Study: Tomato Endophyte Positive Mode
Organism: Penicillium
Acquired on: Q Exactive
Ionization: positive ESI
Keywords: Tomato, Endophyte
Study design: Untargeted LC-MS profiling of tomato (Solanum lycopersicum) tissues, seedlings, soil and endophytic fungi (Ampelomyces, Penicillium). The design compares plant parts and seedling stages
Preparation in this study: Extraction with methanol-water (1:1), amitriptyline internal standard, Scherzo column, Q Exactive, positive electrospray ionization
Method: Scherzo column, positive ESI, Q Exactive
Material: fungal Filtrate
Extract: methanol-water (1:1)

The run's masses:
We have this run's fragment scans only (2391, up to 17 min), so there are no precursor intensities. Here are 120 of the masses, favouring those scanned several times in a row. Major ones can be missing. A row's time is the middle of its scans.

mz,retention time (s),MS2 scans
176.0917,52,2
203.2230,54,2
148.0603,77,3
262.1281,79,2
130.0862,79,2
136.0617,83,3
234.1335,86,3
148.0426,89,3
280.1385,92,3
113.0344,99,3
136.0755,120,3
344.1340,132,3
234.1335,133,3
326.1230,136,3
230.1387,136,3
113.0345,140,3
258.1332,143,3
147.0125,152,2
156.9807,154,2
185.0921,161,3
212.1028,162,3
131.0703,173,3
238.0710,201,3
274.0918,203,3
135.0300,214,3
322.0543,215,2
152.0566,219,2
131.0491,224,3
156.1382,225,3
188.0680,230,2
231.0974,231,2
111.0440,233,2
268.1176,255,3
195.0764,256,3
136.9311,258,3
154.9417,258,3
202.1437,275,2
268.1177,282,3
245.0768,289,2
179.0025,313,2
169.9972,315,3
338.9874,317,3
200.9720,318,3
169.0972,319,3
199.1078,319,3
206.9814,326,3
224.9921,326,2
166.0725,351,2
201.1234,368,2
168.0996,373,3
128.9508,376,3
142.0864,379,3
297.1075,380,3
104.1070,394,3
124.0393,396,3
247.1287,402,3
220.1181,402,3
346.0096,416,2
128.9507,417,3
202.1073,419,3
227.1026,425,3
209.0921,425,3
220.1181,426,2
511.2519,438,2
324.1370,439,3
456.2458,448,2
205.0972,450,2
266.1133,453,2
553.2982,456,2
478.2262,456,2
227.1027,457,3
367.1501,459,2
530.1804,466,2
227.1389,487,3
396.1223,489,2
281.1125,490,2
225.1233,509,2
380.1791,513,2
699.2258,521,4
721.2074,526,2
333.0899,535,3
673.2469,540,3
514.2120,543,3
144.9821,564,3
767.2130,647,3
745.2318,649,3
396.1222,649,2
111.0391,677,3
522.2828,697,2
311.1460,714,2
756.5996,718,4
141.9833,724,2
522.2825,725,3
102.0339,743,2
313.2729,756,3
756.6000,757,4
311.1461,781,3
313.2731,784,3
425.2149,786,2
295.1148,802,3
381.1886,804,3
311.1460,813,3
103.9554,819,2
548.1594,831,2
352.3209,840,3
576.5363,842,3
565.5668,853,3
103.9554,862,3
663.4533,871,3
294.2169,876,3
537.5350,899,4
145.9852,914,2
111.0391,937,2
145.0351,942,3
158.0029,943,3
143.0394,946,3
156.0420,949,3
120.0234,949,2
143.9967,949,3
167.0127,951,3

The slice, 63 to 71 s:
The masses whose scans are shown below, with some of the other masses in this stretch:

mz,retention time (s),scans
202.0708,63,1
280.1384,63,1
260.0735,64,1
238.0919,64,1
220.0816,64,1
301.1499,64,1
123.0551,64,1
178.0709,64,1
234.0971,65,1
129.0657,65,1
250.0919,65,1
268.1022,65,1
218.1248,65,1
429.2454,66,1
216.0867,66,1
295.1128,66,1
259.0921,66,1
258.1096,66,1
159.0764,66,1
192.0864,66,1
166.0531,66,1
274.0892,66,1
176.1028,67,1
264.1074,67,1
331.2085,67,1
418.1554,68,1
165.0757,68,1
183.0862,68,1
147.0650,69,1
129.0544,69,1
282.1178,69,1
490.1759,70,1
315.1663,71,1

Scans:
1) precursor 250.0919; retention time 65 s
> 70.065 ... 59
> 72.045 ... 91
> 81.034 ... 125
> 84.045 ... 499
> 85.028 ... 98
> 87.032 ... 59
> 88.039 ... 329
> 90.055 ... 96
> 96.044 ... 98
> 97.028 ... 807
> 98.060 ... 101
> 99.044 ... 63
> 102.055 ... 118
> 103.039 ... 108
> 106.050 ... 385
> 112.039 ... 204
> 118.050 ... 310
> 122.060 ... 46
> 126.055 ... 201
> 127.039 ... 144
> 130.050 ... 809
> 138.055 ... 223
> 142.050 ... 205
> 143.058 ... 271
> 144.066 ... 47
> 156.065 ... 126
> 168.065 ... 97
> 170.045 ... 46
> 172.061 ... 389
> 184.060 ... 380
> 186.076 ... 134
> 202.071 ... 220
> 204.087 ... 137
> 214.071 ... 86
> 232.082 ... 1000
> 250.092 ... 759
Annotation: The ion is C9H16NO7+. Confidence 1.00.
Peak formulas, by exact mass:
250.092 precursor
232.082 C9H14NO6+ (H2O lost)
214.071 C9H12NO5+ (2 H2O lost)
204.087 C8H14NO5+ (CH2O2 lost)
202.071 C8H12NO5+ (CH4O2 lost)
186.076 C8H12NO4+ (CH2O2 + H2O lost)
184.060 C8H10NO4+
172.061 C7H10NO4+ (C2H6O3 lost)
170.045 C7H8NO4+
168.065 C8H10NO3+
156.065 C7H10NO3+ (C2H6O4 lost)
144.066 C6H10NO3+
142.050 C6H8NO3+
138.055 C7H8NO2+
130.050 C5H8NO3+
127.039 C6H7O3+
126.055 C6H8NO2+
122.060 C7H8NO+
118.050 C4H8NO3+
112.039 C5H6NO2+
106.050 C3H8NO3+
103.039 C4H7O3+
102.055 C4H8NO2+
99.044 C5H7O2+
98.060 C5H8NO+
97.028 C5H5O2+
96.044 C5H6NO+
90.055 C3H8NO2+
88.039 C3H6NO2+
85.028 C4H5O2+
84.045 C4H6NO+
81.034 C5H5O+
72.045 C3H6NO+
70.065 C4H8N+
Ranked candidates for C9H17NO8 [M+H-H2O]+:
0.06 N-(1-Deoxy-1-fructosyl)serine, O=C(O)C(CO)NCC1(O)OC(CO)C(O)C1O
0.05 O=C(O)C(CO)NCC(=O)C(O)C(O)C(O)CO
0.05 O=C(O)C(CO)NCC1(O)OCC(O)C(O)C1O
0.03 O=CC(NC(CO)C(=O)O)C(O)C(O)C(O)CO (in silico)
0.81 none of these

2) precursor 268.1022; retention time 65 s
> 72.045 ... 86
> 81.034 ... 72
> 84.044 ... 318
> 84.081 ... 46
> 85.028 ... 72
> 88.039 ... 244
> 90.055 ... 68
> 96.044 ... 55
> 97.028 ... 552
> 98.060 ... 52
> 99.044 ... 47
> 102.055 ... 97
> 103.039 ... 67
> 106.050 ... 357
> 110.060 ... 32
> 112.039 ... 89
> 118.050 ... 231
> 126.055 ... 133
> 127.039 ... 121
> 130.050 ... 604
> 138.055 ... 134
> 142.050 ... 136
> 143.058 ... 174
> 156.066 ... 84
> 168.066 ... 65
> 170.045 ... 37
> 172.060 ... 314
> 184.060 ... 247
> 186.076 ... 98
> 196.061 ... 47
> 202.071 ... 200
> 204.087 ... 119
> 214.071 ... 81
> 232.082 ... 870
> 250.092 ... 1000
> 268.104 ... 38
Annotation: Likely formula C9H17NO8 ([M+H]+, ion C9H18NO8+). Confidence 0.99.
Peak formulas, by exact mass:
268.104 precursor
250.092 C9H16NO7+ (H2O lost)
232.082 C9H14NO6+ (2 H2O lost)
214.071 C9H12NO5+ (3 H2O lost)
204.087 C8H14NO5+ (CH2O2 + H2O lost)
202.071 C8H12NO5+
196.061 C9H10NO4+
186.076 C8H12NO4+
184.060 C8H10NO4+
172.060 C7H10NO4+
168.066 C8H10NO3+
156.066 C7H10NO3+
142.050 C6H8NO3+
138.055 C7H8NO2+
130.050 C5H8NO3+
127.039 C6H7O3+
126.055 C6H8NO2+
118.050 C4H8NO3+
112.039 C5H6NO2+
106.050 C3H8NO3+
103.039 C4H7O3+
102.055 C4H8NO2+
99.044 C5H7O2+
98.060 C5H8NO+
97.028 C5H5O2+
96.044 C5H6NO+
90.055 C3H8NO2+
88.039 C3H6NO2+
85.028 C4H5O2+
84.081 C5H10N+
84.044 C4H6NO+
81.034 C5H5O+
72.045 C3H6NO+
Ranked candidates for C9H17NO8 [M+H]+:
0.11 N-(1-Deoxy-1-fructosyl)serine, O=C(O)C(CO)NCC1(O)OC(CO)C(O)C1O
0.89 none of these

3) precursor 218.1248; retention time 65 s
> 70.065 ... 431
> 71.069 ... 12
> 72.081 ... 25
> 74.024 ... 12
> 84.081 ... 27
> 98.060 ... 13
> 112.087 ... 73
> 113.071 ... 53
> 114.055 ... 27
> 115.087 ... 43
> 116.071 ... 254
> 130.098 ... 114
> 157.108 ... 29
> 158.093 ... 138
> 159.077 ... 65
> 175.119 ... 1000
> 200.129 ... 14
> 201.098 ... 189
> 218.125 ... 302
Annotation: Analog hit: Valylarginine | CC(C)C(N)C(=O)NC(CCCN=C(N)N)C(=O)O | [M+H]+ | delta -56.0626 | -C4H8. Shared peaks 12, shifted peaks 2. That gives C7H15N5O3 ([M+H]+). The scaffold is a hypothesis.
Peak formulas, by exact mass:
218.125 precursor
201.098 C7H13N4O3+ (NH3 lost)
175.119 C6H15N4O2+ (HNCO lost)
159.077 C6H11N2O3+ (CH5N3 lost)
158.093 C6H12N3O2+ (CH4N2O lost)
157.108 C6H13N4O+ (CH3NO2 lost)
130.098 C5H12N3O+ (C2H4N2O2 lost)
116.071 C5H10NO2+
115.087 C5H11N2O+
113.071 C5H9N2O+
112.087 C5H10N3+
98.060 C5H8NO+
84.081 C5H10N+
72.081 C4H10N+
70.065 C4H8N+

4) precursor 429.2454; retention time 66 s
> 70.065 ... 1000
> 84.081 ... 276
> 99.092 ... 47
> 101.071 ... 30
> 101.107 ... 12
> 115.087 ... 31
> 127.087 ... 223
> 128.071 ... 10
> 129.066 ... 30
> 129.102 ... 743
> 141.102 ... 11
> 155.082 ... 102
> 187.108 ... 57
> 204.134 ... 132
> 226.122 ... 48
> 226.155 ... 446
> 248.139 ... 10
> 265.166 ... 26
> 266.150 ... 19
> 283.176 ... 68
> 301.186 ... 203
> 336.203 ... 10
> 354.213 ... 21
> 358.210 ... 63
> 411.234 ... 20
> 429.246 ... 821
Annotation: Likely formula C18H32N6O6 ([M+H]+, ion C18H33N6O6+). Confidence 0.96. Class: Polypeptides.
Peak formulas, by exact mass:
429.246 precursor
301.186 C13H25N4O4+
283.176 C13H23N4O3+
226.155 C11H20N3O2+
226.122 C15H16NO+
204.134 C8H18N3O3+
187.108 C8H15N2O3+
155.082 C7H11N2O2+
129.102 C6H13N2O+
127.087 C6H11N2O+
99.092 C5H11N2+
84.081 C5H10N+
70.065 C4H8N+

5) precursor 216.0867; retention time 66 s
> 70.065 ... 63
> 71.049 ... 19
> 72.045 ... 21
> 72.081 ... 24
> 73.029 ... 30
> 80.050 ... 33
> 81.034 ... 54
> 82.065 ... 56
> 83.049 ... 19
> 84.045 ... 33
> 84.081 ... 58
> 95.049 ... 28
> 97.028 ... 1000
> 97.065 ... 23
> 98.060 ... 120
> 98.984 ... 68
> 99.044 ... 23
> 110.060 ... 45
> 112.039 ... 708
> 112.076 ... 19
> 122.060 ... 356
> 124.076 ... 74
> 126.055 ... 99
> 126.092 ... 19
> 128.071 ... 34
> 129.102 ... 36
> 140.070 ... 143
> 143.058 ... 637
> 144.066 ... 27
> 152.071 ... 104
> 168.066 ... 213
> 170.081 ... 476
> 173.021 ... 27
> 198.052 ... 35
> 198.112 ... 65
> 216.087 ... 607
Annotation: The ion is C9H14NO5+. Confidence 0.98.
Peak formulas, by exact mass:
216.087 precursor
170.081 C8H12NO3+ (CH2O2 lost)
168.066 C8H10NO3+ (CH4O2 lost)
152.071 C8H10NO2+ (CH2O2 + H2O lost)
140.070 C7H10NO2+ (C2H4O3 lost)
126.055 C6H8NO2+ (C3H6O3 lost)
124.076 C7H10NO+ (C2H4O4 lost)
122.060 C7H8NO+ (C2H6O4 lost)
112.039 C5H6NO2+
110.060 C6H8NO+
98.060 C5H8NO+
97.028 C5H5O2+
84.081 C5H10N+
82.065 C5H8N+
81.034 C5H5O+
70.065 C4H8N+

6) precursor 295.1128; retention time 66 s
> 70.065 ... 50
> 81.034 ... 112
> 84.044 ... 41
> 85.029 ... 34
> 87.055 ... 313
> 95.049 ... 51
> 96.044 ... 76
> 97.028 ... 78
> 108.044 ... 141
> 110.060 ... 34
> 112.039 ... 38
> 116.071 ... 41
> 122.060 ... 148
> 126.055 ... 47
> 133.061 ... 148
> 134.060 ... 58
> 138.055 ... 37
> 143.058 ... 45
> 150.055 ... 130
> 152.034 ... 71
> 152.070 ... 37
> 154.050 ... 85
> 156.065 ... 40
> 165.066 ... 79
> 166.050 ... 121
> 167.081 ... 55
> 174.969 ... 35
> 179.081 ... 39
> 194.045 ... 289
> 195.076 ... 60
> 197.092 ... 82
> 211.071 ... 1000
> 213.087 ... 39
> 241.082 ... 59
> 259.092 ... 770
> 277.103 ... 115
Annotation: Likely formula C10H18N2O8 ([M+H]+, ion C10H19N2O8+). Confidence 0.98. Class: Carboxylic acids and derivatives.
Peak formulas, by exact mass:
277.103 C10H17N2O7+ (H2O lost)
259.092 C10H15N2O6+ (2 H2O lost)
241.082 C10H13N2O5+ (3 H2O lost)
211.071 C9H11N2O4+
197.092 C9H13N2O3+
195.076 C9H11N2O3+
194.045 C9H8NO4+
167.081 C8H11N2O2+
166.050 C8H8NO3+
165.066 C8H9N2O2+
156.065 C7H10NO3+
154.050 C7H8NO3+
152.034 C7H6NO3+
150.055 C8H8NO2+
134.060 C8H8NO+
133.061 C4H9N2O3+
126.055 C6H8NO2+
122.060 C7H8NO+
116.071 C5H10NO2+
108.044 C6H6NO+
97.028 C5H5O2+
96.044 C5H6NO+
95.049 C6H7O+
87.055 C3H7N2O+
84.044 C4H6NO+
81.034 C5H5O+
70.065 C4H8N+
Ranked candidates for C10H18N2O8 [M+H]+:
0.31 Fructose-asparagine, NC(=O)CC(NCC(=O)C(O)C(O)C(O)CO)C(=O)O
0.04 NC(=O)CC(NCC1(O)OCC(O)C(O)C1O)C(=O)O
0.04 NC(=O)CC(NC(C=O)C(O)C(O)C(O)CO)C(=O)O (in silico)
0.61 none of these

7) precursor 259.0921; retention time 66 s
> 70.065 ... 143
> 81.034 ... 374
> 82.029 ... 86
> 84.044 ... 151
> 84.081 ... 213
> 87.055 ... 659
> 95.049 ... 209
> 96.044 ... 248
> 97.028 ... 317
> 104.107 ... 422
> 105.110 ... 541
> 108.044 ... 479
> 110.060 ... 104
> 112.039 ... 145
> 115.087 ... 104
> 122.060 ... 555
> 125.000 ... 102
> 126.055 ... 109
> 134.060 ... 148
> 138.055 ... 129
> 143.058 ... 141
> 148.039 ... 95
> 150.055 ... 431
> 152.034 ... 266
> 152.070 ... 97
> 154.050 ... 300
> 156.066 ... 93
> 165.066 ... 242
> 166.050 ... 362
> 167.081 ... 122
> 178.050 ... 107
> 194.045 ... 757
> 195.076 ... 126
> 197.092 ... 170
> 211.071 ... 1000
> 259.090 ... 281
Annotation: Appears at about the same time as scan 6, and together they fit one molecule, C10H18N2O8, as [M+H]+ there and [M+H-2H2O]+ here. So this ion is probably C10H15N2O6+.
Peak formulas, by exact mass:
259.090 precursor
211.071 C9H11N2O4+ (CH4O2 lost)
197.092 C9H13N2O3+ (CH2O3 lost)
195.076 C9H11N2O3+ (CH2O2 + H2O lost)
194.045 C9H8NO4+
178.050 C9H8NO3+
167.081 C8H11N2O2+ (C2H4O4 lost)
166.050 C8H8NO3+ (C2H7NO3 lost)
165.066 C8H9N2O2+ (C2H6O4 lost)
156.066 C7H10NO3+
154.050 C7H8NO3+
152.070 C8H10NO2+
152.034 C7H6NO3+
150.055 C8H8NO2+
148.039 C8H6NO2+
138.055 C7H8NO2+
134.060 C8H8NO+
126.055 C6H8NO2+
122.060 C7H8NO+
115.087 C5H11N2O+
112.039 C5H6NO2+
110.060 C6H8NO+
108.044 C6H6NO+
97.028 C5H5O2+
96.044 C5H6NO+
95.049 C6H7O+
87.055 C3H7N2O+
84.081 C5H10N+
84.044 C4H6NO+
82.029 C4H4NO+
81.034 C5H5O+
70.065 C4H8N+

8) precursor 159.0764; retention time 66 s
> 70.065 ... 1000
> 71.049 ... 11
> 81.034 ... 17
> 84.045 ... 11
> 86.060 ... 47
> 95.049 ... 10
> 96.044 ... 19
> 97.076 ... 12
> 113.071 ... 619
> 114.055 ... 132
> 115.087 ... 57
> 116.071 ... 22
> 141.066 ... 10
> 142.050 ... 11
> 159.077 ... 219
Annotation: The ion is C6H11N2O3+. Confidence 1.00. Class: Carboxylic acids and derivatives.
Peak formulas, by exact mass:
159.077 precursor
115.087 C5H11N2O+ (CO2 lost)
114.055 C5H8NO2+ (CH3NO lost)
113.071 C5H9N2O+ (CH2O2 lost)
86.060 C4H8NO+ (C2H3NO2 lost)
70.065 C4H8N+ (C2H3NO3 lost)

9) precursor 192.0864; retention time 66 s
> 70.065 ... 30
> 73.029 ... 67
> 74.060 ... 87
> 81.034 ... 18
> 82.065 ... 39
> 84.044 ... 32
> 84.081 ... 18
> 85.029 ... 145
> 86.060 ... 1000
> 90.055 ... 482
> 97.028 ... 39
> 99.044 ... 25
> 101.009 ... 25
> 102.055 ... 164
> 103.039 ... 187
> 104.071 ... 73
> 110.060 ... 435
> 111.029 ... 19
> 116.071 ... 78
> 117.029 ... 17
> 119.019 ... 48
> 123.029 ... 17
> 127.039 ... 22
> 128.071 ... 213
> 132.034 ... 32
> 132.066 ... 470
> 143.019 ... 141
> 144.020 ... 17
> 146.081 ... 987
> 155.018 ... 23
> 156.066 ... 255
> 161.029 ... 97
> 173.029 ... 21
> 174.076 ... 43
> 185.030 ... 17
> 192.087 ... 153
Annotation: Likely formula C7H13NO5 ([M+H]+, ion C7H14NO5+). Confidence 0.95. Class: Carboxylic acids and derivatives.
Peak formulas, by exact mass:
192.087 precursor
174.076 C7H12NO4+ (H2O lost)
156.066 C7H10NO3+ (2 H2O lost)
146.081 C6H12NO3+ (CH2O2 lost)
132.066 C5H10NO3+ (C2H4O2 lost)
128.071 C6H10NO2+ (CH2O2 + H2O lost)
116.071 C5H10NO2+ (C2H4O3 lost)
110.060 C6H8NO+
104.071 C4H10NO2+ (C3H4O3 lost)
103.039 C4H7O3+ (C3H7NO2 lost)
102.055 C4H8NO2+ (C3H6O3 lost)
90.055 C3H8NO2+
86.060 C4H8NO+
85.029 C4H5O2+
74.060 C3H8NO+
73.029 C3H5O2+
Ranked candidates for C7H13NO5 [M+H]+:
0.14 CC(NCC(O)CC(=O)O)C(=O)O (in silico)
0.86 none of these

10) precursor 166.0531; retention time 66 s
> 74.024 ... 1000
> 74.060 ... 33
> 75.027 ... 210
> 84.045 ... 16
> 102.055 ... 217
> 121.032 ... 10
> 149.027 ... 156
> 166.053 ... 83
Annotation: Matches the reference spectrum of Methionine sulfoxide. Formula C5H11NO3S, ion [M+H]+, structure CS(=O)CCC(N)C(=O)O. Class: Organic acids and derivatives / Carboxylic acids and derivatives.
Peak formulas, by exact mass:
166.053 precursor
149.027 C5H9O3S+ (NH3 lost)
121.032 C4H9O2S+ (CH3NO lost)
102.055 C4H8NO2+ (piece *CCC(N)C(=O)O)
84.045 C4H6NO+
74.060 C3H8NO+ (C2H4O2S lost)
74.024 C2H4NO2+ (C3H8OS lost)

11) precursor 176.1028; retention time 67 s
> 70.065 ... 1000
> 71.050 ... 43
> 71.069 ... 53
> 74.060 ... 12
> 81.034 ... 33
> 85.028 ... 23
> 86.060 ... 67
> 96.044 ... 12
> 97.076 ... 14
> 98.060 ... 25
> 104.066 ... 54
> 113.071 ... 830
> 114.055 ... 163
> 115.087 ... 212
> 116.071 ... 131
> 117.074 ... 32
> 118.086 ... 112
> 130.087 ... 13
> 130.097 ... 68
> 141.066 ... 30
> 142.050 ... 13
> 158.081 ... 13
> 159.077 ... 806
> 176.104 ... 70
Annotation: Level 2: Citrulline | C6H13N3O3 | [M+H]+ | NC(=O)NCCCC(N)C(=O)O. (Carboxylic acids and derivatives).
Peak formulas, by exact mass:
176.104 precursor
159.077 C6H11N2O3+ (NH3 lost)
141.066 C6H9N2O2+ (H2O + NH3 lost)
130.097 C5H12N3O+ (CH2O2 lost)
116.071 C5H10NO2+ (piece *CCCC(N)C(=O)O)
115.087 C5H11N2O+ (CH3NO2 lost)
114.055 C5H8NO2+ (CH6N2O lost)
113.071 C5H9N2O+ (CH5NO2 lost)
97.076 C5H9N2+ (CH5NO3 lost)
96.044 C5H6NO+
86.060 C4H8NO+ (C2H6N2O2 lost)
70.065 C4H8N+

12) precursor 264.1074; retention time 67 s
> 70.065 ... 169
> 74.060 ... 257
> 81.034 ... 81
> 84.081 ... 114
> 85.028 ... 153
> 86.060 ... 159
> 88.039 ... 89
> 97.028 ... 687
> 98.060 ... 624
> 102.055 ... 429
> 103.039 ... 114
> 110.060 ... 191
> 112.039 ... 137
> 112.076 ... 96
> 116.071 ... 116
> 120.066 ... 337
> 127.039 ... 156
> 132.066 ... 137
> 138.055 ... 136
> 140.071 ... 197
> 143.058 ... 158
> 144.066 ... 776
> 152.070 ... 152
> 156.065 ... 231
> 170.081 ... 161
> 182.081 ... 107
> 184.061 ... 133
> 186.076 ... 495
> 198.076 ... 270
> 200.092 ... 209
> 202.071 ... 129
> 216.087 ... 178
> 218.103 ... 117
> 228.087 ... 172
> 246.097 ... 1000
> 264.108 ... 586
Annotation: The ion is C10H18NO7+. Confidence 0.98.
Peak formulas, by exact mass:
264.108 precursor
246.097 C10H16NO6+ (H2O lost)
228.087 C10H14NO5+ (2 H2O lost)
218.103 C9H16NO5+ (CH2O2 lost)
216.087 C9H14NO5+ (CH4O2 lost)
202.071 C8H12NO5+ (C2H6O2 lost)
200.092 C9H14NO4+ (CH2O2 + H2O lost)
198.076 C9H12NO4+
186.076 C8H12NO4+ (C2H6O3 lost)
184.061 C8H10NO4+
182.081 C9H12NO3+
170.081 C8H12NO3+ (C2H6O4 lost)
156.065 C7H10NO3+
152.070 C8H10NO2+
144.066 C6H10NO3+
140.071 C7H10NO2+
138.055 C7H8NO2+
132.066 C5H10NO3+
127.039 C6H7O3+
120.066 C4H10NO3+
116.071 C5H10NO2+
112.076 C6H10NO+
112.039 C5H6NO2+
110.060 C6H8NO+
103.039 C4H7O3+
102.055 C4H8NO2+
98.060 C5H8NO+
97.028 C5H5O2+
88.039 C3H6NO2+
86.060 C4H8NO+
85.028 C4H5O2+
84.081 C5H10N+
81.034 C5H5O+
74.060 C3H8NO+
70.065 C4H8N+

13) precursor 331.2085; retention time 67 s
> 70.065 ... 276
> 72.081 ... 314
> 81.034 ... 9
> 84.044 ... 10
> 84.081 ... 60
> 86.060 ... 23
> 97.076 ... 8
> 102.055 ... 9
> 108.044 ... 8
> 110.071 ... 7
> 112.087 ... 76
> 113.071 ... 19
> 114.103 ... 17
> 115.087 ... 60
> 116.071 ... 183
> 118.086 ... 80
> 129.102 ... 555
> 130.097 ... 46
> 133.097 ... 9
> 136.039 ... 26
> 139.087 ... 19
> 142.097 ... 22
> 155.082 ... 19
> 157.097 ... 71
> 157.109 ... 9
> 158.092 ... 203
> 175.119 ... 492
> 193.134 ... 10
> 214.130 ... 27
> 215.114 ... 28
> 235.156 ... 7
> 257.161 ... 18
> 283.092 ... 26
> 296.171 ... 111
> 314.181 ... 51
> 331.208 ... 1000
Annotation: Tentatively glycylvalylarginine, CC(C)C(NC(=O)CN)C(=O)NC(CCCN=C(N)N)C(=O)O or a related isomer (C13H26N6O4, [M+H]+). Confidence 0.51. Class: Polypeptides.
Peak formulas, by exact mass:
331.208 precursor
314.181 C13H24N5O4+ (NH3 lost)
296.171 C13H22N5O3+ (H2O + NH3 lost)
215.114 C8H15N4O3+
214.130 C8H16N5O2+
175.119 C6H15N4O2+
158.092 C6H12N3O2+
157.097 C7H13N2O2+
136.039 C7H6NO2+
130.097 C5H12N3O+
129.102 C6H13N2O+
118.086 C5H12NO2+
116.071 C5H10NO2+
115.087 C5H11N2O+
112.087 C5H10N3+
86.060 C4H8NO+
84.081 C5H10N+
72.081 C4H10N+
70.065 C4H8N+

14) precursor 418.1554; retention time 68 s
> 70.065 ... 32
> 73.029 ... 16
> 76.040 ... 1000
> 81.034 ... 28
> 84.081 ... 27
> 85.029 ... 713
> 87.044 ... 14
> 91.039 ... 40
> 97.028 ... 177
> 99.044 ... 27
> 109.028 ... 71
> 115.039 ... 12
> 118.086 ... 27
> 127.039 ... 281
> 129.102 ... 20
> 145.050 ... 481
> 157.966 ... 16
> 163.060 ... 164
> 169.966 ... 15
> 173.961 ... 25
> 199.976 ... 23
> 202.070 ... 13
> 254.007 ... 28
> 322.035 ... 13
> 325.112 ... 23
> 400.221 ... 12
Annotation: Small ions: 163.060 C6H11O5+, 145.050 C6H9O4+, 127.039 C6H7O3+, 109.028 C6H5O2+, 97.028 C5H5O2+, 85.029 C4H5O2+, 76.040 C2H6NO2+. Often a marker: 163.060 (hexose oxonium); isomers are possible. Formula: undetermined. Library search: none.

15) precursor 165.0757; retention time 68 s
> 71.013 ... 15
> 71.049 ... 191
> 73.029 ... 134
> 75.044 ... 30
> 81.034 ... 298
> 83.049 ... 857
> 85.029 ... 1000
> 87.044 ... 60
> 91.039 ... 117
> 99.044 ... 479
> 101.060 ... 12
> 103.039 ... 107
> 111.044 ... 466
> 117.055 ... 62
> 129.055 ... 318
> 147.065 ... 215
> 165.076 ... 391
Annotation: The ion is C6H13O5+. Confidence 1.00.
Peak formulas, by exact mass:
165.076 precursor
147.065 C6H11O4+ (H2O lost)
129.055 C6H9O3+ (2 H2O lost)
117.055 C5H9O3+ (CH4O2 lost)
111.044 C6H7O2+ (3 H2O lost)
103.039 C4H7O3+ (C2H6O2 lost)
99.044 C5H7O2+
91.039 C3H7O3+ (C3H6O2 lost)
87.044 C4H7O2+ (C2H6O3 lost)
85.029 C4H5O2+
83.049 C5H7O+
81.034 C5H5O+
73.029 C3H5O2+ (C3H8O3 lost)
71.049 C4H7O+ (C2H6O4 lost)

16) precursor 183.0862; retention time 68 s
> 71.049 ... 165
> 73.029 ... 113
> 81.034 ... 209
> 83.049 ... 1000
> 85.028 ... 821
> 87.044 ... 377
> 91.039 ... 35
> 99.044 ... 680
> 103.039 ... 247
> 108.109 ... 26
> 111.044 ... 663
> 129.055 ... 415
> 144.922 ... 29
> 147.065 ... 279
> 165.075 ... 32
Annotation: [M+H]+ of C6H14O6; probably Mannitol, OCC(O)C(O)C(O)C(O)CO or a near isomer. Confidence 0.71. Class: Organooxygen compounds.
Peak formulas, by exact mass:
147.065 C6H11O4+ (2 H2O lost)
129.055 C6H9O3+ (3 H2O lost)
111.044 C6H7O2+
103.039 C4H7O3+
99.044 C5H7O2+
87.044 C4H7O2+
85.028 C4H5O2+
83.049 C5H7O+
81.034 C5H5O+
73.029 C3H5O2+
71.049 C4H7O+

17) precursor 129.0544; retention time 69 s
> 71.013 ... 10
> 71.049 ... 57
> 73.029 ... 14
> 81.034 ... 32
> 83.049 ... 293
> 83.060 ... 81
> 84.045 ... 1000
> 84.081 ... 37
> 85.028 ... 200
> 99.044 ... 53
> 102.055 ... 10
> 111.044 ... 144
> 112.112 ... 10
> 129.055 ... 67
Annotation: The ion is C6H9O3+. May be an in-source fragment. Much of the strong signal is not assigned to this ion.

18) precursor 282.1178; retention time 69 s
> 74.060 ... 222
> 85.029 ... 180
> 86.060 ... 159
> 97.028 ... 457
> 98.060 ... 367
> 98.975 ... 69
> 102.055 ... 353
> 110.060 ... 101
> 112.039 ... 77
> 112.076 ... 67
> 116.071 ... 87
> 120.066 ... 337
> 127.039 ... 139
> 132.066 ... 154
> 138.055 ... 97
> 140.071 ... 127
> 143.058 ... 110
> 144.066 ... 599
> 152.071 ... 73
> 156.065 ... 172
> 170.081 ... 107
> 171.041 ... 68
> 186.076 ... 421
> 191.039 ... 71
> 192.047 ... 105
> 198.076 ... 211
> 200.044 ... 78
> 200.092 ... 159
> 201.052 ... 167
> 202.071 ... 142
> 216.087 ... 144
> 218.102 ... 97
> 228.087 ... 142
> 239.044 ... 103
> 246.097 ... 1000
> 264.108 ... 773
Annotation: Likely formula C10H19NO8 ([M+H]+, ion C10H20NO8+). Confidence 0.98.
Peak formulas, by exact mass:
264.108 C10H18NO7+ (H2O lost)
246.097 C10H16NO6+ (2 H2O lost)
228.087 C10H14NO5+ (3 H2O lost)
218.102 C9H16NO5+ (CH2O2 + H2O lost)
216.087 C9H14NO5+
202.071 C8H12NO5+
200.092 C9H14NO4+
198.076 C9H12NO4+
186.076 C8H12NO4+
170.081 C8H12NO3+
156.065 C7H10NO3+
152.071 C8H10NO2+
144.066 C6H10NO3+
140.071 C7H10NO2+
138.055 C7H8NO2+
132.066 C5H10NO3+
127.039 C6H7O3+
120.066 C4H10NO3+
116.071 C5H10NO2+
112.076 C6H10NO+
112.039 C5H6NO2+
110.060 C6H8NO+
102.055 C4H8NO2+
98.060 C5H8NO+
97.028 C5H5O2+
86.060 C4H8NO+
85.029 C4H5O2+
74.060 C3H8NO+
Ranked candidates for C10H19NO8 [M+H]+:
0.09 CC(O)C(NCC1(O)OCC(O)C(O)C1O)C(=O)O
0.06 CC(O)C(NCC(=O)C(O)C(O)C(O)CO)C(=O)O
0.06 CC(O)C(NC(C=O)C(O)C(O)C(O)CO)C(=O)O (in silico)
0.04 N-(1-Deoxy-1-fructosyl)threonine, CC(O)C(NCC1(O)OC(CO)C(O)C1O)C(=O)O
0.75 none of these

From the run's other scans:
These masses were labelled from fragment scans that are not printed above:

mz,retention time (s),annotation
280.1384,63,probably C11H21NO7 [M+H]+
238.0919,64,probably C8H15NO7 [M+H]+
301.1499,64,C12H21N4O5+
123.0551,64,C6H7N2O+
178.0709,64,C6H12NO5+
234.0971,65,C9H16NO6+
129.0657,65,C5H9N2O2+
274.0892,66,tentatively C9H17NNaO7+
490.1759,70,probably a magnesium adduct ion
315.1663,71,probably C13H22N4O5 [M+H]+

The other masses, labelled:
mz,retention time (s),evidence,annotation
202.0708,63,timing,probably [M+H-2H2O]+ of the molecule that gives 238.0919 (C8H15NO7)
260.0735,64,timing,probably [M+Na]+ of the molecule that gives 238.0919 (C8H15NO7)
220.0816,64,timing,probably [M+H-H2O]+ of the molecule that gives 238.0919 (C8H15NO7)
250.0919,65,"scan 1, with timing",probably [M+H-H2O]+ of the molecule that gives 268.1022 (C9H17NO8)
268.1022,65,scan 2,probably C9H17NO8 [M+H]+
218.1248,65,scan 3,probably C7H15N5O3 [M+H]+
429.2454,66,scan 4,probably C18H32N6O6 [M+H]+
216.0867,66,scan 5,C9H14NO5+
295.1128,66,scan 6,probably C10H18N2O8 [M+H]+
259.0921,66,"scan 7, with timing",probably [M+H-2H2O]+ of the molecule that gives 295.1128 (C10H18N2O8)
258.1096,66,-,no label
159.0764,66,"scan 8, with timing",probably [M+H-NH3]+ of the molecule that gives 176.1028 (putatively Citrulline)
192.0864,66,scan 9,probably C7H13NO5 [M+H]+
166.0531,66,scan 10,"putatively Methionine sulfoxide, C5H11NO3S [M+H]+"
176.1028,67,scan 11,"putatively Citrulline, C6H13N3O3 [M+H]+"
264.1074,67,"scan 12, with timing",probably [M+H-H2O]+ of the molecule that gives 282.1178 (C10H19NO8)
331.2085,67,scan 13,"tentatively glycylvalylarginine or an isomer, C13H26N6O4 [M+H]+"
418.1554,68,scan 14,no label
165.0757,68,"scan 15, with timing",probably [M+H-H2O]+ of the molecule that gives 183.0862 (likely Mannitol or an isomer)
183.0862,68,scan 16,"likely Mannitol or an isomer, C6H14O6 [M+H]+"
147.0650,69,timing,probably [M+H-2H2O]+ of the molecule that gives 183.0862 (likely Mannitol or an isomer)
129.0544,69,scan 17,probably C6H9O3+ (the spectrum may be mixed)
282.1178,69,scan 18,probably C10H19NO8 [M+H]+

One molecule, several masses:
- At 64 s, 4 masses probably come from one molecule, C8H15NO7: 238.0919 [M+H]+, 260.0735 [M+Na]+, 220.0816 [M+H-H2O]+ and 202.0708 [M+H-2H2O]+.
- At 65 s, 2 masses probably come from one molecule, C9H17NO8: 268.1022 [M+H]+ and 250.0919 [M+H-H2O]+.
- At 66 s, 2 masses probably come from one molecule, C10H18N2O8: 295.1128 [M+H]+ and 259.0921 [M+H-2H2O]+.
- At 67 s, 2 masses probably come from one molecule, putatively Citrulline (C6H13N3O3): 176.1028 [M+H]+ and 159.0764 [M+H-NH3]+.
- At 68 s, 3 masses probably come from one molecule, likely Mannitol or an isomer (C6H14O6): 183.0862 [M+H]+, 165.0757 [M+H-H2O]+ and 147.0650 [M+H-2H2O]+.
- At 69 s, 2 masses probably come from one molecule, C10H19NO8: 282.1178 [M+H]+ and 264.1074 [M+H-H2O]+.